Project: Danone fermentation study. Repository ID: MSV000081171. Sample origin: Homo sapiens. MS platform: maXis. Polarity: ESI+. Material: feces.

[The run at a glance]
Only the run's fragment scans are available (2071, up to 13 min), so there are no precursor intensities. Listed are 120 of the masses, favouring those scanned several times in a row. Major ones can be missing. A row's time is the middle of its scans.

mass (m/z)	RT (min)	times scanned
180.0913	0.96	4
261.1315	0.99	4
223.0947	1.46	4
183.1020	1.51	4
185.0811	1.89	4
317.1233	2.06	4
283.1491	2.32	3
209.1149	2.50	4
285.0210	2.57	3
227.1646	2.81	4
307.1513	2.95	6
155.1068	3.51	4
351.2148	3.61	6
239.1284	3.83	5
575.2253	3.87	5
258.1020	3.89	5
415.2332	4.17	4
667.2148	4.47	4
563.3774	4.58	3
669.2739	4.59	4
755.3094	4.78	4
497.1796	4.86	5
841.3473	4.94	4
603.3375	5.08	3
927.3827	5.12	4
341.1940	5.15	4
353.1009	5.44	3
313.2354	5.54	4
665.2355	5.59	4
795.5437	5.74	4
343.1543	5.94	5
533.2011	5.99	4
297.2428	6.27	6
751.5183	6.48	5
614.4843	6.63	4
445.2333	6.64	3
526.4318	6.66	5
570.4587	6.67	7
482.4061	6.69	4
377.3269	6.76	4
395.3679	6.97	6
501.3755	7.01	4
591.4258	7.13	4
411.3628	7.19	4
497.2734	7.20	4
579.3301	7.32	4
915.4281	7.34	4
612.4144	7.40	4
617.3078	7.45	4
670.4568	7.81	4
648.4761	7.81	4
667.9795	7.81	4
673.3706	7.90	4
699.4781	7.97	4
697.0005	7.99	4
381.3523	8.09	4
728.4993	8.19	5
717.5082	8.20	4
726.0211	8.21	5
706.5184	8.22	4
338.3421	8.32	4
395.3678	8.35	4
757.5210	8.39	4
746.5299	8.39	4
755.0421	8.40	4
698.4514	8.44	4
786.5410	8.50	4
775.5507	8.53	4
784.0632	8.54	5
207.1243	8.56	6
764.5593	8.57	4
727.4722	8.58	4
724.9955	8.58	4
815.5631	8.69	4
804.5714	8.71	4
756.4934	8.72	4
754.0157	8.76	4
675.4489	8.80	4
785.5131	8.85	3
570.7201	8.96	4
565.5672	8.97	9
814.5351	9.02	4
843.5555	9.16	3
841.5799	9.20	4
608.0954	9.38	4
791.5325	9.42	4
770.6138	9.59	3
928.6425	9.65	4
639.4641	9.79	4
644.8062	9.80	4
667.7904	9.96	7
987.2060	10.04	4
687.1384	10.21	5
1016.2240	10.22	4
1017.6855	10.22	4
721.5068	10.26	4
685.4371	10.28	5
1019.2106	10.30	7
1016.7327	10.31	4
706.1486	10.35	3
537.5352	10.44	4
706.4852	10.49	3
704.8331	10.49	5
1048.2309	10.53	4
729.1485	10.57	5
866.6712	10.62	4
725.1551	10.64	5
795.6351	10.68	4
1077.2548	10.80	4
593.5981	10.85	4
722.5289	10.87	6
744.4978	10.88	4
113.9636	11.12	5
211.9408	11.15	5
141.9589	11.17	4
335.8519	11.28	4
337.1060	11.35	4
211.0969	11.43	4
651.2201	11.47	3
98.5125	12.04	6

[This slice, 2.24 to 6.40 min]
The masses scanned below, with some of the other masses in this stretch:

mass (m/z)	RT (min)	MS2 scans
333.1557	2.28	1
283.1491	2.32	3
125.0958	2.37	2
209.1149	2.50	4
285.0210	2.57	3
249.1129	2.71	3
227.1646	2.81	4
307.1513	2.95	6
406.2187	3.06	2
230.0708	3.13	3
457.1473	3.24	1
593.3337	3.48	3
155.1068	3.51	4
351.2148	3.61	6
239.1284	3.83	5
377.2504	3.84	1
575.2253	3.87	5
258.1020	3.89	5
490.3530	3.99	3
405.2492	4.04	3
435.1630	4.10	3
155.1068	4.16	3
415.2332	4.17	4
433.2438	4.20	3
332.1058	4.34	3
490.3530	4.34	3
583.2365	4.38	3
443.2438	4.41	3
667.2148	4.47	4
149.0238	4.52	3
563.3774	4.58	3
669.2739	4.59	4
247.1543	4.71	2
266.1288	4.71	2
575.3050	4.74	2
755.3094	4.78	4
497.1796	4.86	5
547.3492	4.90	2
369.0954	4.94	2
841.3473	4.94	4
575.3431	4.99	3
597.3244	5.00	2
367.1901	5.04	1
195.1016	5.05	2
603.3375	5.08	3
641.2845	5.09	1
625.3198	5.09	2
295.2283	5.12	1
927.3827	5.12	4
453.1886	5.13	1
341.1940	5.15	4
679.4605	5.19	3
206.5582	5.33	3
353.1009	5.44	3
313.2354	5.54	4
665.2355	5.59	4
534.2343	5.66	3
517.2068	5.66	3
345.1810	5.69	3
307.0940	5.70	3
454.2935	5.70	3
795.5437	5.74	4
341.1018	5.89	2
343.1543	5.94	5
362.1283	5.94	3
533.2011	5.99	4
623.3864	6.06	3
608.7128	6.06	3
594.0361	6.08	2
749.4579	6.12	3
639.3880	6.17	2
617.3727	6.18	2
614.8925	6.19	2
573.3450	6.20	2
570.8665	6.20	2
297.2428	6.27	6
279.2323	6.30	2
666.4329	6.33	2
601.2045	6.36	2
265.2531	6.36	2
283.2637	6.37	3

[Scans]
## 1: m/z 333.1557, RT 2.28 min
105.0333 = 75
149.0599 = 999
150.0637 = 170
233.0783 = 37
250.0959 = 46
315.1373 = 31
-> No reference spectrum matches. Tentative formulas, best first: C16H21N4O4+, score 0.33.

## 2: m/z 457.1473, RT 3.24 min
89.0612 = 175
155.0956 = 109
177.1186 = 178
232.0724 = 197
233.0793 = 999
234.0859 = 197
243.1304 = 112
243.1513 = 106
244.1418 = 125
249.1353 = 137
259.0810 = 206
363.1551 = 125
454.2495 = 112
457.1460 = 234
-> Tentative composition C22H26NaO9+.

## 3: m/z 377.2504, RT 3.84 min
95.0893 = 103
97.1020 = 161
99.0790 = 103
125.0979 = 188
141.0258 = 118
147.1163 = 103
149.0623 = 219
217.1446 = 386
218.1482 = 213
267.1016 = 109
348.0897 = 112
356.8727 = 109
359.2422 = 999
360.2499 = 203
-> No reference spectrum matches. No confident formula. Low-mass fragments fit 147.1163 C11H15+, 97.1020 C7H13+.

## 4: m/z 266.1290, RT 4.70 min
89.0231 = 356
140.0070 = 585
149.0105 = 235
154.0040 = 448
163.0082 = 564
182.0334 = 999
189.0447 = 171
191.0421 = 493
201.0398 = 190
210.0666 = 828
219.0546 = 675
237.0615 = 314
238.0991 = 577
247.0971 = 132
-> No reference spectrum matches. No confident formula. Neutral losses: C4H8 to 210.0666.

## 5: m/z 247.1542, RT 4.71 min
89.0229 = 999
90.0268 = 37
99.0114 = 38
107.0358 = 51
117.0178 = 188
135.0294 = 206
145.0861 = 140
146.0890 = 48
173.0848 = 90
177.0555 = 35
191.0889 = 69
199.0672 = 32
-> Tentative composition C12H23O5+. A better scan would help confirm this.
Possible structures for C12H22O5 [M+H]+ (probability):
- 21% butyl 2-(2-butoxy-2-oxoethoxy)acetate, CCCCOC(=O)COCC(=O)OCCCC
- 6% dibutyl (s)-malate, CCCCOC(=O)CC(O)C(=O)OCCCC
- 73% not listed

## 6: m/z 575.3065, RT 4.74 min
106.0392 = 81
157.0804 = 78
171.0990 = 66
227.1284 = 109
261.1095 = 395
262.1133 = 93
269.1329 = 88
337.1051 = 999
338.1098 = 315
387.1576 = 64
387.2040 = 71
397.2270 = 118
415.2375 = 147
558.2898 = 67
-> Tentative composition C28H47O12+. A better scan would help confirm this. Much of the strong signal is not assigned to this ion.

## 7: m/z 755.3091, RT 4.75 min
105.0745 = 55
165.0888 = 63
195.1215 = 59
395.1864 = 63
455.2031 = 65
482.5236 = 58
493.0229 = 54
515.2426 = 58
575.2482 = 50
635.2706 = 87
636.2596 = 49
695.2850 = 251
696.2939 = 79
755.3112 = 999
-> Peaks explained: 695.2850 C32H48NaO15+, 635.2706 C32H43O13+. Tentative composition C34H52NaO17+.

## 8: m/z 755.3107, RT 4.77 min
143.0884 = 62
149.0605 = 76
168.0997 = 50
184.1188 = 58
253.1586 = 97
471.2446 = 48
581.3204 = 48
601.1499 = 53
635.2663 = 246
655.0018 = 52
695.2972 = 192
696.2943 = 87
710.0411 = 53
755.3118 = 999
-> Ion formula C34H52NaO17+; adduct and structure open. A better scan would help confirm this.

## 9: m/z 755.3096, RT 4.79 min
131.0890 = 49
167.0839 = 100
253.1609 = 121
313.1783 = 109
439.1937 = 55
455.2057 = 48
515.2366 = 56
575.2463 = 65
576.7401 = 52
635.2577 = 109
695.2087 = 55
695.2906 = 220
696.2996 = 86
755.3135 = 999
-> Ion formula C34H52NaO17+; adduct and structure open. A better scan would help confirm this.

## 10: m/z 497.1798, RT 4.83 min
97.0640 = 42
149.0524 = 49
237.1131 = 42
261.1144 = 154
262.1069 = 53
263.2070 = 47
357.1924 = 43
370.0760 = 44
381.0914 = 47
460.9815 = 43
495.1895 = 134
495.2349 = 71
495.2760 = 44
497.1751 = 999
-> Tentative composition C25H30NaO9+. A better scan would help confirm this.

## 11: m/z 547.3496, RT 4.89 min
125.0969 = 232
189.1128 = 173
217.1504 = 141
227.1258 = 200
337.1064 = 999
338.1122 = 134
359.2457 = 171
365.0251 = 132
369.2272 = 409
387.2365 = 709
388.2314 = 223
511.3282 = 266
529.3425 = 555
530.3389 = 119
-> Tentative composition C28H51O10+. A better scan would help confirm this.

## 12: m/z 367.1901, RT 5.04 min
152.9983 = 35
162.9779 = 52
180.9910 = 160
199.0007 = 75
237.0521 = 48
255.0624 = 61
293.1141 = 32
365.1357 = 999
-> Tentative composition C16H32O7P+. A better scan would help confirm this. Much of the strong signal is not assigned to this ion.

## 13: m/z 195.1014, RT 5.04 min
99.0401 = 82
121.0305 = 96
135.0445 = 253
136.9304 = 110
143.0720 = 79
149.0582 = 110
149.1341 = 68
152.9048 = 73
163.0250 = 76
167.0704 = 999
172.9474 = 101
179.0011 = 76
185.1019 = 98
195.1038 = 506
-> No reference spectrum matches. No confident formula. Neutral losses: C2H4 to 167.0704.

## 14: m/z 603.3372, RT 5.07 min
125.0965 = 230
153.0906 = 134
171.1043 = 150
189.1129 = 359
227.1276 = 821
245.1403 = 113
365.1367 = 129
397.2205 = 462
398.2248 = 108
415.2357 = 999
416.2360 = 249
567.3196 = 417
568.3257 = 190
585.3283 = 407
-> Ion formula C30H51O12+; adduct and structure open. A better scan would help confirm this.

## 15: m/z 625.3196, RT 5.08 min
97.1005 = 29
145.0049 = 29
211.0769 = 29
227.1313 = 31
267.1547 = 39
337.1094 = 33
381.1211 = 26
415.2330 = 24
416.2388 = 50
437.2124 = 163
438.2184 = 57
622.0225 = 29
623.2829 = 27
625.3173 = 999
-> Tentative composition C30H50NaO12+. A better scan would help confirm this.

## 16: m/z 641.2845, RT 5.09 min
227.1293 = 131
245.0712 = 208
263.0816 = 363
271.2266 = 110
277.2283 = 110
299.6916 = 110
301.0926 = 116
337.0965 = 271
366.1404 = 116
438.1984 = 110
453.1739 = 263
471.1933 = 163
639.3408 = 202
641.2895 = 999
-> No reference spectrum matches. No confident formula.

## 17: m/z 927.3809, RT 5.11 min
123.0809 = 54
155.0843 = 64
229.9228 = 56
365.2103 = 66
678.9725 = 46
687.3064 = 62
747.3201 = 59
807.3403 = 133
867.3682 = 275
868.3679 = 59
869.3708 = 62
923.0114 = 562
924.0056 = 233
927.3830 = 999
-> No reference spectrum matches. No confident formula. Neutral losses: C6H12O6 to 747.3201. Low-mass fragments fit 123.0809 C8H11O+.

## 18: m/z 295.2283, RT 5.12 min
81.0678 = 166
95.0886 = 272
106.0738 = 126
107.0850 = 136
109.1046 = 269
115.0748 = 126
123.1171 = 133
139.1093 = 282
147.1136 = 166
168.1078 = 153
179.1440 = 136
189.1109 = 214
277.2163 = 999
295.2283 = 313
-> Ion formula C18H31O3+; adduct and structure open. A better scan would help confirm this. Much of the strong signal is not assigned to this ion.

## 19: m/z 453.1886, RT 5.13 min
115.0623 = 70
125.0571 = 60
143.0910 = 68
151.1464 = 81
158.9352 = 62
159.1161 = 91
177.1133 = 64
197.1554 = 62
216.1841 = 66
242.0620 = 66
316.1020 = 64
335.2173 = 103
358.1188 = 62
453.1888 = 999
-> Tentative composition C24H30NaO7+. This ion alone may not settle the call.

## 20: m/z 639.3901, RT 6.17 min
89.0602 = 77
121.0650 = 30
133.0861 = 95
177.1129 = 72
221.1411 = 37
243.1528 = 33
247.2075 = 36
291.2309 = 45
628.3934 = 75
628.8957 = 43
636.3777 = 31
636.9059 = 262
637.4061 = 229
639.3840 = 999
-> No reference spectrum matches. No confident formula. Low-mass fragments fit 133.0861 C6H13O3+, 121.0650 C8H9O+, 89.0602 C4H9O2+. Possible markers: 133.0861 (polyethylene glycol unit), 89.0602 (polyethylene glycol unit).

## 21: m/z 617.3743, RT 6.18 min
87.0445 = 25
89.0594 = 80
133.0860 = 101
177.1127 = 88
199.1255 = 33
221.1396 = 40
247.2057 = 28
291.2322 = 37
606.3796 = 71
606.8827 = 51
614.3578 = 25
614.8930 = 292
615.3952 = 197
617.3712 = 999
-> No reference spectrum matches. No confident formula. Low-mass fragments fit 133.0860 C6H13O3+, 89.0594 C4H9O2+, 87.0445 C4H7O2+. Possible markers: 133.0860 (polyethylene glycol unit), 89.0594 (polyethylene glycol unit).

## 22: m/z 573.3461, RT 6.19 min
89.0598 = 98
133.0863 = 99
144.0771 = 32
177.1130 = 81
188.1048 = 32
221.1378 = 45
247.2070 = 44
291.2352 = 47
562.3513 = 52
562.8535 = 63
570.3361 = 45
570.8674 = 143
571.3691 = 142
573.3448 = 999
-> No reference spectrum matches. No confident formula. Low-mass fragments fit 133.0863 C6H13O3+, 89.0598 C4H9O2+. Possible markers: 133.0863 (polyethylene glycol unit), 89.0598 (polyethylene glycol unit).

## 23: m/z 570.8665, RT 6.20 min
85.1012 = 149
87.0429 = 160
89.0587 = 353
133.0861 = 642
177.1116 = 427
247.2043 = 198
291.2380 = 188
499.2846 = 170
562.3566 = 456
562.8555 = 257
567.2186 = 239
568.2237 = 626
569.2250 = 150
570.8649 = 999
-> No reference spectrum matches. No confident formula. Low-mass fragments fit 133.0861 C6H13O3+, 89.0587 C4H9O2+, 85.1012 C6H13+. Possible markers: 133.0861 (polyethylene glycol unit), 89.0587 (polyethylene glycol unit).

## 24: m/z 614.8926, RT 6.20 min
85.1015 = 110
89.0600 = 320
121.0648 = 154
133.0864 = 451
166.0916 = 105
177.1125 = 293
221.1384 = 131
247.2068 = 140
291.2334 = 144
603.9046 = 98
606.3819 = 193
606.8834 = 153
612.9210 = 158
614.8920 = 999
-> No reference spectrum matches. No confident formula. Low-mass fragments fit 133.0864 C6H13O3+, 121.0648 C8H9O+, 89.0600 C4H9O2+, 85.1015 C6H13+. Possible markers: 133.0864 (polyethylene glycol unit), 89.0600 (polyethylene glycol unit).

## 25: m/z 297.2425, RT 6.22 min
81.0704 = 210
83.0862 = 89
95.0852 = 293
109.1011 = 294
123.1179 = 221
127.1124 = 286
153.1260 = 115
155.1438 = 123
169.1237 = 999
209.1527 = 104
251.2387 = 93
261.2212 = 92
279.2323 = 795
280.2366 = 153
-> Assigned product ions: 279.2323 C18H31O2+, 109.1011 C8H13+, 95.0852 C7H11+. Ion formula C18H33O3+; adduct and structure open.

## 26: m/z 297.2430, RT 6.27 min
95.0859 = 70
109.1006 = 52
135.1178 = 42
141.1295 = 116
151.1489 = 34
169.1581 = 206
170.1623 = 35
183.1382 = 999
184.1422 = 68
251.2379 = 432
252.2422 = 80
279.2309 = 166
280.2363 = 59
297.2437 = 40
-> Fragment formulas: 251.2379 C17H31O+, 183.1382 C11H19O2+, 169.1581 C11H21O+. Likely formula C18H32O3 ([M+H]+, ion C18H33O3+).

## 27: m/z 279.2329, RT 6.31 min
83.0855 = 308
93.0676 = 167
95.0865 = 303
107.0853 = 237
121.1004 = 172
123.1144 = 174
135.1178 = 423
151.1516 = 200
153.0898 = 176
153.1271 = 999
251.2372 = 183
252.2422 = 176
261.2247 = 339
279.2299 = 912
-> Elutes with scan 26, and together they fit one molecule, C18H32O3, as [M+H]+ there and [M+H-H2O]+ here. The ion is then C18H31O2+.

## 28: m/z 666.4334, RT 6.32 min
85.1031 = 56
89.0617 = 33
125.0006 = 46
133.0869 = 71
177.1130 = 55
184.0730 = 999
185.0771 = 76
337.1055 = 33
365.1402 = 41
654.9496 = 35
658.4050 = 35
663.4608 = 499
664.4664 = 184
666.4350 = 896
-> Probably PC 25:1;O2, C33H64NO10P, as [M+H]+. A better scan would help confirm this.

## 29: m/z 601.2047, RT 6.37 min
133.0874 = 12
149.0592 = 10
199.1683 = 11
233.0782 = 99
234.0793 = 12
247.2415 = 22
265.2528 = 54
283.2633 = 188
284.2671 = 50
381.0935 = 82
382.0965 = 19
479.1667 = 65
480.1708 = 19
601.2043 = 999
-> Tentative composition C32H34NaO10+. A better scan would help confirm this.

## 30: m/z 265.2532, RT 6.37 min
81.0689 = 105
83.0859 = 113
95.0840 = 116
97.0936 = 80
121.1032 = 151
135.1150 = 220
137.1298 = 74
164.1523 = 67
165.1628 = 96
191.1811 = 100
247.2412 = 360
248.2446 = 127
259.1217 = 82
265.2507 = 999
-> Fragment formulas: 247.2412 C18H31+, 165.1628 C12H21+, 83.0859 C6H11+, 81.0689 C6H9+. Ion formula C18H33O+; adduct and structure open.

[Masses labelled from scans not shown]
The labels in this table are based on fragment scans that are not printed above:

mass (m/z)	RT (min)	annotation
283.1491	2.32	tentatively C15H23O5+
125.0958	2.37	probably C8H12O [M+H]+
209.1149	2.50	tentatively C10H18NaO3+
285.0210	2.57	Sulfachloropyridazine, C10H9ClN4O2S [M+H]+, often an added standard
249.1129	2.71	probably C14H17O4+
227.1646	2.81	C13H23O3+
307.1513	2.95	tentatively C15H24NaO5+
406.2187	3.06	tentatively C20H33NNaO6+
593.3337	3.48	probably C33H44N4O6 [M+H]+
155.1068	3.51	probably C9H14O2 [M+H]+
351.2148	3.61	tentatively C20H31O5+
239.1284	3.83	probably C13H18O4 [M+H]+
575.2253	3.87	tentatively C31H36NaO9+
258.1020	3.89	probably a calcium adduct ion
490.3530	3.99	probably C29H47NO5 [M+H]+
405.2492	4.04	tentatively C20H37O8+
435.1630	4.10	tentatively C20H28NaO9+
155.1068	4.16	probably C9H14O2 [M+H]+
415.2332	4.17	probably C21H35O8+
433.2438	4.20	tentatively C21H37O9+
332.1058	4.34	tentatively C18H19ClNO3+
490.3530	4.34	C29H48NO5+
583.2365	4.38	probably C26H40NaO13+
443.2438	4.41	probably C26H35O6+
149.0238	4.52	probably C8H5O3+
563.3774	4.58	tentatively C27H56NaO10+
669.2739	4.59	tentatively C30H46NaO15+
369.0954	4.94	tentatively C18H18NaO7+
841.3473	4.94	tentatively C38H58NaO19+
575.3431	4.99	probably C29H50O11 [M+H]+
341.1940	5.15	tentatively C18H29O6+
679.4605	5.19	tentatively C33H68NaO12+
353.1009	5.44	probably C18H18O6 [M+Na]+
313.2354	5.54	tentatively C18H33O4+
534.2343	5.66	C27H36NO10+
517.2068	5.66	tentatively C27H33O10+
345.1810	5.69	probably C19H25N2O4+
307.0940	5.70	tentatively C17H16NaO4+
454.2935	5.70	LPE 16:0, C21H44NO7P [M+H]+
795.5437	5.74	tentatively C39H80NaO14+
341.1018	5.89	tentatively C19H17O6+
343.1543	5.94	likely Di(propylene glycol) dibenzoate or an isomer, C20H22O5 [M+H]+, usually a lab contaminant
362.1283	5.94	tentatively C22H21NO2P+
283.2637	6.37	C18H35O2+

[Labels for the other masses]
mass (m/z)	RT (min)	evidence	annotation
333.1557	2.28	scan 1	no label
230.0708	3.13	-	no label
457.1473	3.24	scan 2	tentatively C22H26NaO9+
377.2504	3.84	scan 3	no label
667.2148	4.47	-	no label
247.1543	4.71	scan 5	tentatively C12H23O5+
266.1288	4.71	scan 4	no label
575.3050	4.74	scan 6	tentatively C28H47O12+ (the spectrum may be mixed)
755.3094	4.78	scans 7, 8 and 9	tentatively C34H52NaO17+
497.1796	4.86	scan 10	tentatively C25H30NaO9+
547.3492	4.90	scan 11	tentatively C28H51O10+
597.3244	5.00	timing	probably [M+Na]+ of the molecule that gives 575.3431 (C29H50O11)
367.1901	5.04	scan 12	tentatively C16H32O7P+ (the spectrum may be mixed)
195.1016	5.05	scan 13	no label
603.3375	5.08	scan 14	probably C30H51O12+
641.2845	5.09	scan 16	no label
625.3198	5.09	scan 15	tentatively C30H50NaO12+
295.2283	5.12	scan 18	probably C18H31O3+ (the spectrum may be mixed)
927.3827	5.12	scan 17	no label
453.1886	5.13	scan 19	tentatively C24H30NaO7+
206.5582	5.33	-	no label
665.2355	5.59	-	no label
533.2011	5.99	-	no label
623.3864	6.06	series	likely an ethoxylated polymer, one of a series 44.026 Da apart in neutral mass
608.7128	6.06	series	likely an ethoxylated polymer, one of a series 44.026 Da apart in neutral mass
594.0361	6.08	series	likely an ethoxylated polymer, one of a series 44.026 Da apart in neutral mass
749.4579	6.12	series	likely an ethoxylated polymer, one of a series 44.026 Da apart in neutral mass
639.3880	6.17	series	likely an ethoxylated polymer, one of a series 44.026 Da apart in neutral mass
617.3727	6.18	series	likely an ethoxylated polymer, one of a series 44.026 Da apart in neutral mass
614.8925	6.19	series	likely an ethoxylated polymer, one of a series 44.026 Da apart in neutral mass
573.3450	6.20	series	likely an ethoxylated polymer, one of a series 44.026 Da apart in neutral mass
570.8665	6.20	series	likely an ethoxylated polymer, one of a series 44.026 Da apart in neutral mass
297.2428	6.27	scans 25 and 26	probably C18H32O3 [M+H]+
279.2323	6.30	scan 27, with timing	probably [M+H-H2O]+ of the molecule that gives 297.2428 (C18H32O3)
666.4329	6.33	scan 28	likely PC 25:1;O2, C33H64NO10P [M+H]+
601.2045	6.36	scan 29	tentatively C32H34NaO10+
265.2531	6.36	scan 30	probably C18H33O+

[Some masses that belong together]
- At 4.99 min, 2 masses probably come from one molecule, C29H50O11: 575.3431 [M+H]+ and 597.3244 [M+Na]+.
- At 6.27 min, 2 masses probably come from one molecule, C18H32O3: 297.2428 [M+H]+ and 279.2323 [M+H-H2O]+.